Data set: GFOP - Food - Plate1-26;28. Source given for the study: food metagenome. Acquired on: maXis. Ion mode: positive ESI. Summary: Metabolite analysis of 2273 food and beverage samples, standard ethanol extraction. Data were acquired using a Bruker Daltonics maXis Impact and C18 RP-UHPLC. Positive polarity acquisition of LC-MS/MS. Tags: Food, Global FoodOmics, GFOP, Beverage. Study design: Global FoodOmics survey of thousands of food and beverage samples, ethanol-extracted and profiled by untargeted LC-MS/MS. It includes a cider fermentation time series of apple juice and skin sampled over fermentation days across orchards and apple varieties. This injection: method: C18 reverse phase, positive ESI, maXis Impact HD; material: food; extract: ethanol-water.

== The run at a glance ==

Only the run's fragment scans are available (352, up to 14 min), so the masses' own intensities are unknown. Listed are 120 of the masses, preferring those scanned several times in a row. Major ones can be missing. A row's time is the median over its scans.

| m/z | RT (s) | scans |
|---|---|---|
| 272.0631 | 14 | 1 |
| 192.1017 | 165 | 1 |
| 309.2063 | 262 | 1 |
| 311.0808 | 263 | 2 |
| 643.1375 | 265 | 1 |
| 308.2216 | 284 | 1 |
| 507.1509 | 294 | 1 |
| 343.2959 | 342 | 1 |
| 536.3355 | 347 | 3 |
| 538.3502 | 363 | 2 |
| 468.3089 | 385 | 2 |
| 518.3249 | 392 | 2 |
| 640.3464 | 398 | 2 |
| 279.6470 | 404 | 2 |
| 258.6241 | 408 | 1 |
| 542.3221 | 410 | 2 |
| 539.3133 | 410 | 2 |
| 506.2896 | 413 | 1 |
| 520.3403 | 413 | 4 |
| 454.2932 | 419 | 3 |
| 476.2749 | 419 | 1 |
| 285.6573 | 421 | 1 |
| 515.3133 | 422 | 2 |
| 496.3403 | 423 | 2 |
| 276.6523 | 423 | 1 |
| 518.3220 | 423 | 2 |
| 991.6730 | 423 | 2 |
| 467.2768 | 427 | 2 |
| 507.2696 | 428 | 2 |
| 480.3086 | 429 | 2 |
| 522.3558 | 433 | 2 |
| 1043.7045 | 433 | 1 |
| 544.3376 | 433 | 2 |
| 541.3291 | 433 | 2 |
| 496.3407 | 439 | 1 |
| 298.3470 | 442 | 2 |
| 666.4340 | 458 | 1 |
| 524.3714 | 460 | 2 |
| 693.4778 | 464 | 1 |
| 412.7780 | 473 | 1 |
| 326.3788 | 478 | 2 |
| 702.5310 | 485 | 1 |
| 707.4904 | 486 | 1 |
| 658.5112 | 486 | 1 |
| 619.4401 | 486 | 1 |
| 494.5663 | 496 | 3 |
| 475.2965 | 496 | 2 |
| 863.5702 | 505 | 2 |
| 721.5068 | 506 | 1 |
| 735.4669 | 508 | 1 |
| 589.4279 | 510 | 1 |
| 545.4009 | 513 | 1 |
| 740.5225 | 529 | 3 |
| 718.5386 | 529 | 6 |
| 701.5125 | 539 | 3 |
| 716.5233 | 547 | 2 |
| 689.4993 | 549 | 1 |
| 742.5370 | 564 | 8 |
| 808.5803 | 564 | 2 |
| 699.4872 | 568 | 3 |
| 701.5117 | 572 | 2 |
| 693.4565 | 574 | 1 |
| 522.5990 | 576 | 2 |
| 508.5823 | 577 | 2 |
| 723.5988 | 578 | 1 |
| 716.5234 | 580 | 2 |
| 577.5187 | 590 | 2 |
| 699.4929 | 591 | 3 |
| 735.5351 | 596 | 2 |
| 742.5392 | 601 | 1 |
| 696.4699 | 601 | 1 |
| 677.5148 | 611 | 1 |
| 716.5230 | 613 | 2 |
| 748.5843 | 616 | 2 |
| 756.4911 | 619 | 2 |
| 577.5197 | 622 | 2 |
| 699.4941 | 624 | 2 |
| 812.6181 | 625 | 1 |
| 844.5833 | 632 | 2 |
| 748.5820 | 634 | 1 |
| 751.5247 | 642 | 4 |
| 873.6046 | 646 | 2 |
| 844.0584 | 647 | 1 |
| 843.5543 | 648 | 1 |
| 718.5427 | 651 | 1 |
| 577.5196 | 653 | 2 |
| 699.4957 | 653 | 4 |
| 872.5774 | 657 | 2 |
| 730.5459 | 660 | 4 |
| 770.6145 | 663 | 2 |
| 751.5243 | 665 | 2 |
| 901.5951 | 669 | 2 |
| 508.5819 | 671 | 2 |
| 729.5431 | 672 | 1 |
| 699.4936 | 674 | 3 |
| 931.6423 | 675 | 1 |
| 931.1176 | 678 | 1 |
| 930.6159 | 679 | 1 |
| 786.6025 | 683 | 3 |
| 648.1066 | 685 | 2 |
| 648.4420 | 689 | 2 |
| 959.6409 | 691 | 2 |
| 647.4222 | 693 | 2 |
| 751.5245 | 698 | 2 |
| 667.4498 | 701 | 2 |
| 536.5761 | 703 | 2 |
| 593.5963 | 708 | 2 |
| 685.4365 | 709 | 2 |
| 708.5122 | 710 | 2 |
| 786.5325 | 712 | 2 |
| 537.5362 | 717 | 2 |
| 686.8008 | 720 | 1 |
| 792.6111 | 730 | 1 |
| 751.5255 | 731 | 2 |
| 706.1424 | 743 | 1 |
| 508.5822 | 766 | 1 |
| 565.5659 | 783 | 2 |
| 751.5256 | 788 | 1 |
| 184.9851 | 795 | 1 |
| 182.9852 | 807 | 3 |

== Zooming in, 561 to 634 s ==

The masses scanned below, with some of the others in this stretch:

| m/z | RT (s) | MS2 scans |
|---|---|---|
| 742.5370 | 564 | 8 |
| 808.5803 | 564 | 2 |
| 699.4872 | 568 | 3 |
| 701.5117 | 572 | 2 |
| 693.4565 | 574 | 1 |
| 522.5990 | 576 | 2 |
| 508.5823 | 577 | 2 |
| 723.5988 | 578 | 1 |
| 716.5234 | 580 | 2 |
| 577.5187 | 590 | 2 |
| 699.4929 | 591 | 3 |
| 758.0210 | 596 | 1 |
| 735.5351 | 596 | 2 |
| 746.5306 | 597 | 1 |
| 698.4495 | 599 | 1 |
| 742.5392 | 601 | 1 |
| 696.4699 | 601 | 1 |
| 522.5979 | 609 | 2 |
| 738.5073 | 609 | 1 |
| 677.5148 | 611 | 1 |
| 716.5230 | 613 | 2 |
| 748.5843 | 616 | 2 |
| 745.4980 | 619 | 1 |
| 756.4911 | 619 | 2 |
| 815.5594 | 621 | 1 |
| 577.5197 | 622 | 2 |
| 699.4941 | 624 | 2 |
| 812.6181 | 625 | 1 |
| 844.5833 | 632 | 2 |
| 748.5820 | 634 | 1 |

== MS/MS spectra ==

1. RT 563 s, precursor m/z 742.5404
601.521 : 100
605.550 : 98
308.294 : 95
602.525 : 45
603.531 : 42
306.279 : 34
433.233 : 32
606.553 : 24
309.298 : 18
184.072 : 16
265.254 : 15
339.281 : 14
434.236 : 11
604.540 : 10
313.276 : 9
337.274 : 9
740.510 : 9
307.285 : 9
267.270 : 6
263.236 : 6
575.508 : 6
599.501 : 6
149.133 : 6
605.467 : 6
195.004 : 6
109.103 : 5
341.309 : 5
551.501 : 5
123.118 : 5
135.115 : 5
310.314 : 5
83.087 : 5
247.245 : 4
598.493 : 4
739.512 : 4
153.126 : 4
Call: The ion is C41H77NO8P+. (p = 0.93). Likely class: Glycerophospholipids.
Peaks: 605.550 = C39H73O4+; 605.467 = C37H66O4P+; 601.521 = C39H69O4+; 599.501 = C39H67O4+; 433.233 = C21H38O7P+; 337.274 = C21H37O3+; 308.294 = C20H38NO+; 306.279 = C20H36NO+; 263.236 = C18H31O+; 149.133 = C11H17+

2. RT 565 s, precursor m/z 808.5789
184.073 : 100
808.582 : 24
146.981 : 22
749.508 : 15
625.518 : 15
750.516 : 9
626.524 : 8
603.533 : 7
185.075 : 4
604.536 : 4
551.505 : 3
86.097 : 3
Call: A weak lead: PC 38:6, C46H80NO8P, [M+H]+. The selected precursor is its M+2 isotope peak. (p = 0.52)

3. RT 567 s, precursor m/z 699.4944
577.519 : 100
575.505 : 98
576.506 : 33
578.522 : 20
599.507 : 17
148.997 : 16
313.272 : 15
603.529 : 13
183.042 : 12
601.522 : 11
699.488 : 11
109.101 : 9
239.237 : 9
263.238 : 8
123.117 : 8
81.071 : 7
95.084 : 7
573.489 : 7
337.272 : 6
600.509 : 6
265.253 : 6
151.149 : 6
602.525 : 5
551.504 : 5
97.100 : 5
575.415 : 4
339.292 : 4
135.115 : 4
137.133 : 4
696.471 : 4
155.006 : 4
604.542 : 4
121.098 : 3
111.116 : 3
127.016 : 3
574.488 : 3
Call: Ion formula probably C39H72O8P+. This ion alone may not settle the call. (p = 0.72).
Peaks: 699.488 = C39H72O8P+ (precursor); 577.519 = C37H69O4+; 575.505 = C37H67O4+; 573.489 = C37H65O4+; 551.504 = C35H67O4+; 265.253 = C18H33O+; 263.238 = C18H31O+; 239.237 = C16H31O+; 183.042 = C5H12O5P+; 123.117 = C9H15+; 109.101 = C8H13+; 97.100 = C7H13+

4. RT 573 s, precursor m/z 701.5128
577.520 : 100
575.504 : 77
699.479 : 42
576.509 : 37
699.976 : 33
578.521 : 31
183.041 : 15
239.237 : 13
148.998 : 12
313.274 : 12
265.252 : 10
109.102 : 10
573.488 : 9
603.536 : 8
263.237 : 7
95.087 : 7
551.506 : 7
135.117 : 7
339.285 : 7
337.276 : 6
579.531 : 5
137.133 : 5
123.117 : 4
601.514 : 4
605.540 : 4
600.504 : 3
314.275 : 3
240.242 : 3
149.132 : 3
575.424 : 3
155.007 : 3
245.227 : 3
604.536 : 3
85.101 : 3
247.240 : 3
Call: [M+H]+ of C39H73O8P; a weak lead is 1-palmitoyl-2-linoleoyl-glycero-3-phosphoethanol, CCCCCC=CCC=CCCCCCCCC(=O)OC(COC(=O)CCCCCCCCCCCCCCC)COP(=O)(O)OCC or something close to it. (p = 0.63). Likely class: Glycerophospholipids.
Peaks: 603.536 = C39H71O4+ (H3PO4 lost); 577.520 = C37H69O4+; 575.504 = C37H67O4+; 573.488 = C37H65O4+; 313.274 = C19H37O3+; 265.252 = C18H33O+; 263.237 = C18H31O+; 239.237 = C16H31O+; 183.041 = C5H12O5P+; 137.133 = C10H17+; 135.117 = C10H15+; 123.117 = C9H15+; 109.102 = C8H13+

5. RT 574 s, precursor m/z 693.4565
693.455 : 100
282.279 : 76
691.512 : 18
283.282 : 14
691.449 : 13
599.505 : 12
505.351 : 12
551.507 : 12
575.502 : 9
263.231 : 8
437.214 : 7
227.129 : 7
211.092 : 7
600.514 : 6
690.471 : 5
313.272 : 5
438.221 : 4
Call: The ion is C37H66NaO10+. A better scan would help confirm this. Much of the strong signal is not assigned to this ion.

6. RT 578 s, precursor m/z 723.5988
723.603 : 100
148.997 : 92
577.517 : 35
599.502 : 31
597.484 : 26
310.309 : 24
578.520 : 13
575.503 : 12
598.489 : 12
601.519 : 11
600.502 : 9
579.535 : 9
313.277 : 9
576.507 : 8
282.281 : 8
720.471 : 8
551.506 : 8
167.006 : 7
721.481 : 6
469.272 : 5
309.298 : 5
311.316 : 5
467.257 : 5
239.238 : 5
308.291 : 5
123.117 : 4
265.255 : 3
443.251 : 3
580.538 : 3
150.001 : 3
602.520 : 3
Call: Ion formula probably C44H80N2NaO4+. This ion alone may not settle the call.

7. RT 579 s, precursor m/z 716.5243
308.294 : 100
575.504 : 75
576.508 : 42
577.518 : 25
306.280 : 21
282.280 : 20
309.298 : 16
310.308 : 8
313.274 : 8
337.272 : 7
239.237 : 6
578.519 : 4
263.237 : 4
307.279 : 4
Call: phosphatidylethanolamine; PE 34:2; C39H74NO8P; [M+H]+. Only the total of carbons and double bonds is known.
Peaks: 577.518 = C37H69O4+; 575.504 = C37H67O4+; 313.274 = C19H37O3+; 308.294 = C20H38NO+; 239.237 = C16H31O+

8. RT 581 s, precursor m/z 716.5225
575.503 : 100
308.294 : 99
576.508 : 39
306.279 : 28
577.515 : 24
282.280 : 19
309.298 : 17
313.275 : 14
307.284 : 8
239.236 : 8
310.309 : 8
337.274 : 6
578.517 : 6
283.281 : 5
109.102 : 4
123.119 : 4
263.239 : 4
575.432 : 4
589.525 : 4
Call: Lipid: PE 34:2 (C39H74NO8P, [M+H]+). Only the total of carbons and double bonds is known.
Peaks: 575.503 = C37H67O4+; 337.274 = C21H37O3+; 308.294 = C20H38NO+; 306.279 = C20H36NO+; 239.236 = C16H31O+; 109.102 = C8H13+

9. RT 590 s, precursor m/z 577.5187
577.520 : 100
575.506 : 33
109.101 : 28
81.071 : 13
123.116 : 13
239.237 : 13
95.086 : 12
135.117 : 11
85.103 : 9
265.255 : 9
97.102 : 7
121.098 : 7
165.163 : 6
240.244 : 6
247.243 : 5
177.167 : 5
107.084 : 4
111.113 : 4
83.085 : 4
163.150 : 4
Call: The ion is C37H69O4+. A better scan would help confirm this. (p = 0.97).
Peaks: 577.520 = C37H69O4+ (precursor); 247.243 = C18H31+; 239.237 = C16H31O+; 165.163 = C12H21+; 135.117 = C10H15+; 123.116 = C9H15+; 109.101 = C8H13+; 95.086 = C7H11+; 83.085 = C6H11+

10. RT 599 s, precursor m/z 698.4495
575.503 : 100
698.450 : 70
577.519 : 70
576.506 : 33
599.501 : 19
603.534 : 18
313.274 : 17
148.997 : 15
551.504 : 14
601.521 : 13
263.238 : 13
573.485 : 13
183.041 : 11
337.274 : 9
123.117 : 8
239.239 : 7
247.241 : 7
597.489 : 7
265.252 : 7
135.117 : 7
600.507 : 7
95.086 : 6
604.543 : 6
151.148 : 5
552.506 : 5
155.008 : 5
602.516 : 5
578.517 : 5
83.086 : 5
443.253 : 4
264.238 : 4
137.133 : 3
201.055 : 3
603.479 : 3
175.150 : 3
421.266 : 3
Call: Fragments with one fitting formula: 151.148 C11H19+, 135.117 C10H15+, 123.117 C9H15+.

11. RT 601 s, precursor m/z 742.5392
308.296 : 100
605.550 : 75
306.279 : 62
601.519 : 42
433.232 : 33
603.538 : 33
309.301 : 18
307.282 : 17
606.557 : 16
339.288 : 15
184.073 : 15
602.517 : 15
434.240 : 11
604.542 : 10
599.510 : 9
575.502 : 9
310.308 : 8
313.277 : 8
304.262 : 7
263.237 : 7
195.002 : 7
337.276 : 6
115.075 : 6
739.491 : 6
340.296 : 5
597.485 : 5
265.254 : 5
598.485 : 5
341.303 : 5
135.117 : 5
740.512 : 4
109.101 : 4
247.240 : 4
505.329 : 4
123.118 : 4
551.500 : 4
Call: The ion is C41H77NO8P+. (p = 0.93). Likely class: Glycerophospholipids.
Peaks: 605.550 = C39H73O4+; 601.519 = C39H69O4+; 597.485 = C32H70O7P+; 575.502 = C37H67O4+; 505.329 = C26H50O7P+; 308.296 = C20H38NO+; 306.279 = C20H36NO+; 263.237 = C18H31O+; 135.117 = C10H15+; 123.118 = C9H15+; 115.075 = C6H11O2+; 109.101 = C8H13+

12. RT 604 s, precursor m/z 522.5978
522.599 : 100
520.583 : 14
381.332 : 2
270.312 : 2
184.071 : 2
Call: Ion formula probably C36H76N+. A better scan would help confirm this.

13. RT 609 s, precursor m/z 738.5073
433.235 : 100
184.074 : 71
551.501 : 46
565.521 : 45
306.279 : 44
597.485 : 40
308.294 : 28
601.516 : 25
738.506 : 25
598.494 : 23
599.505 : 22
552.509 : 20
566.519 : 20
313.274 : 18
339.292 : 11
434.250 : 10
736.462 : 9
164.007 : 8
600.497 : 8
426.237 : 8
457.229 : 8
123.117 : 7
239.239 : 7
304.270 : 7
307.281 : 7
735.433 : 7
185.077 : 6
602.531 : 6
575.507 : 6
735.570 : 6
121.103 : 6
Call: Ion formula probably C39H74NNaO8P+. (p = 0.71). Likely class: Glycerophospholipids.
Peaks: 738.506 = C39H74NNaO8P+ (precursor); 601.516 = C37H70NaO4+; 433.235 = C21H38O7P+; 426.237 = C20H38NNaO5P+; 339.292 = C24H37N+•; 313.274 = C19H37O3+; 308.294 = C20H38NO+; 306.279 = C20H36NO+; 164.007 = C2H8NNaO4P+; 123.117 = C9H15+

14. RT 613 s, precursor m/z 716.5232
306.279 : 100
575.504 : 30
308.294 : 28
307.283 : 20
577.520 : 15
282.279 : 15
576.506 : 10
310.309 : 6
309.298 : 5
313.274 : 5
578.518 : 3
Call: Fragments are those of a phosphatidylethanolamine. Mass fits PE 34:2, C39H74NO8P, as [M+H]+. Only the total of carbons and double bonds is known.
Peaks: 577.520 = C37H69O4+; 575.504 = C37H67O4+; 313.274 = C19H37O3+; 308.294 = C20H38NO+; 306.279 = C20H36NO+; 282.279 = C18H36NO+

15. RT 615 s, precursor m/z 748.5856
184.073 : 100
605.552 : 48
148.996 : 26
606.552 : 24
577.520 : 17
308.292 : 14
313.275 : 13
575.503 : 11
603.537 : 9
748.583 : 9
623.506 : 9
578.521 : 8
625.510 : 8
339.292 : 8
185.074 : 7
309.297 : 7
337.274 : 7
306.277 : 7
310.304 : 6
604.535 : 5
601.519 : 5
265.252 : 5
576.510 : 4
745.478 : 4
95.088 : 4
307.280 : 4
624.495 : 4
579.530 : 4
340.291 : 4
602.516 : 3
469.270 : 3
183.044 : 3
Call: PC 33:0, C41H82NO8P, [M+H]+; phosphatidylcholine by its class-specific fragments. Only the total of carbons and double bonds is known.
Peaks: 748.583 = C41H83NO8P+ (precursor); 605.552 = C39H73O4+; 601.519 = C39H69O4+; 577.520 = C37H69O4+; 576.510 = C33H71NO4P+; 337.274 = C21H37O3+; 265.252 = C18H33O+

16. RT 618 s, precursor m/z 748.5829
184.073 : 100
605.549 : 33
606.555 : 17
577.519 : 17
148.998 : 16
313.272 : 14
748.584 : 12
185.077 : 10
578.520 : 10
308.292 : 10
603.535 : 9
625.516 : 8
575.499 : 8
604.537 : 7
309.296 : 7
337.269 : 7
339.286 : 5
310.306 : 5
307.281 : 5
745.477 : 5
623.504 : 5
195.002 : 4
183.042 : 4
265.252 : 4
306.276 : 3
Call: PC 33:0, C41H82NO8P, [M+H]+; phosphatidylcholine by its class-specific fragments. Sum composition; the individual chains are not resolved.
Peaks: 748.584 = C41H83NO8P+ (precursor); 625.516 = C34H74O7P+; 605.549 = C39H73O4+; 603.535 = C39H71O4+; 577.519 = C37H69O4+

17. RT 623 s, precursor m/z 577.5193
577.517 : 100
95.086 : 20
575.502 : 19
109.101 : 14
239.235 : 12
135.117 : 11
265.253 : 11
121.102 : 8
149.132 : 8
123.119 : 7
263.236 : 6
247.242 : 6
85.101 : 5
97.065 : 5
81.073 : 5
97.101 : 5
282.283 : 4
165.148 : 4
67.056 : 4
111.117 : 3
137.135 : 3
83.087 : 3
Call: The ion is C37H69O4+. (p = 0.99). Likely class: Glycerolipids.
Peaks: 577.517 = C37H69O4+ (precursor); 265.253 = C18H33O+; 247.242 = C18H31+; 149.132 = C11H17+; 135.117 = C10H15+; 121.102 = C9H13+; 111.117 = C8H15+; 109.101 = C8H13+; 97.101 = C7H13+; 97.065 = C6H9O+; 95.086 = C7H11+; 85.101 = C6H13+

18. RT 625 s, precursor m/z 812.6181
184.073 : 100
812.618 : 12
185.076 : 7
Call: PC 38:3, C46H86NO8P, [M+H]+; phosphatidylcholine by its class-specific fragments.

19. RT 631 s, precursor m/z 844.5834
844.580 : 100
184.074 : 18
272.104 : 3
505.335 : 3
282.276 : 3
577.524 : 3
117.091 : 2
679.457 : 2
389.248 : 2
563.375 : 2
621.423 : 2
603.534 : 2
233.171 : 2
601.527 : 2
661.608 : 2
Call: The ion is C47H84NNaO8P+. (p = 0.97). Likely class: Glycerophospholipids. This ion alone may not settle the call.
Peaks: 844.580 = C47H84NNaO8P+ (precursor); 679.457 = C38H66NO7P+•; 603.534 = C39H71O4+; 389.248 = C27H33O2+; 117.091 = C6H13O2+

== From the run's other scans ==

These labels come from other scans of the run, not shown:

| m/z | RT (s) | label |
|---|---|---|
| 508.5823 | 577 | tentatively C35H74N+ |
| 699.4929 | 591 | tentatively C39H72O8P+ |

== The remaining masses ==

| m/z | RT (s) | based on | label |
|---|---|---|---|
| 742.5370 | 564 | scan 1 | C41H77NO8P+ |
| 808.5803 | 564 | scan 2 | perhaps an isotope peak of C46H81NO8P+ |
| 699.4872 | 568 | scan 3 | tentatively C39H72O8P+ |
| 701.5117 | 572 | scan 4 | tentatively 1-palmitoyl-2-linoleoyl-glycero-3-phosphoethanol or an isomer, C39H73O8P [M+H]+ |
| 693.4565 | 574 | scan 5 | probably C37H66NaO10+ (the spectrum may be mixed) |
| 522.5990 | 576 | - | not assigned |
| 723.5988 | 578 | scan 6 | tentatively C44H80N2NaO4+ |
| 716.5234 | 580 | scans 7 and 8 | PE 34:2, C39H74NO8P [M+H]+ |
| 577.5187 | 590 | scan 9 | probably C37H69O4+ |
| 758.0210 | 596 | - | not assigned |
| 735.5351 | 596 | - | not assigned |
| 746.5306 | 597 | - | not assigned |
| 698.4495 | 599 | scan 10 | not assigned |
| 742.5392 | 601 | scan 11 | C41H77NO8P+ |
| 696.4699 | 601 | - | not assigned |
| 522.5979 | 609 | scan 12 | tentatively C36H76N+ |
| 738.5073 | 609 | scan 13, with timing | probably [M+Na]+ of the molecule that gives 716.5230 (PE 34:2) |
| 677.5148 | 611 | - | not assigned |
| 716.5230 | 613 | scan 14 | PE 34:2, C39H74NO8P [M+H]+ |
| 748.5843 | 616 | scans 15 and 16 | PC 33:0, C41H82NO8P [M+H]+ |
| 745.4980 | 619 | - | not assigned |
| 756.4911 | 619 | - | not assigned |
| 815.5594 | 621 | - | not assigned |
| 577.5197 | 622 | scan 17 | C37H69O4+ |
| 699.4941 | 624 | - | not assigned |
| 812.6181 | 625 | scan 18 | PC 38:3, C46H86NO8P [M+H]+ |
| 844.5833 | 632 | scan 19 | probably C47H84NNaO8P+ |
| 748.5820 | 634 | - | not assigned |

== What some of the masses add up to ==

- At 613 s, 2 masses probably come from one molecule, PE 34:2 (C39H74NO8P): 716.5230 [M+H]+ and 738.5073 [M+Na]+.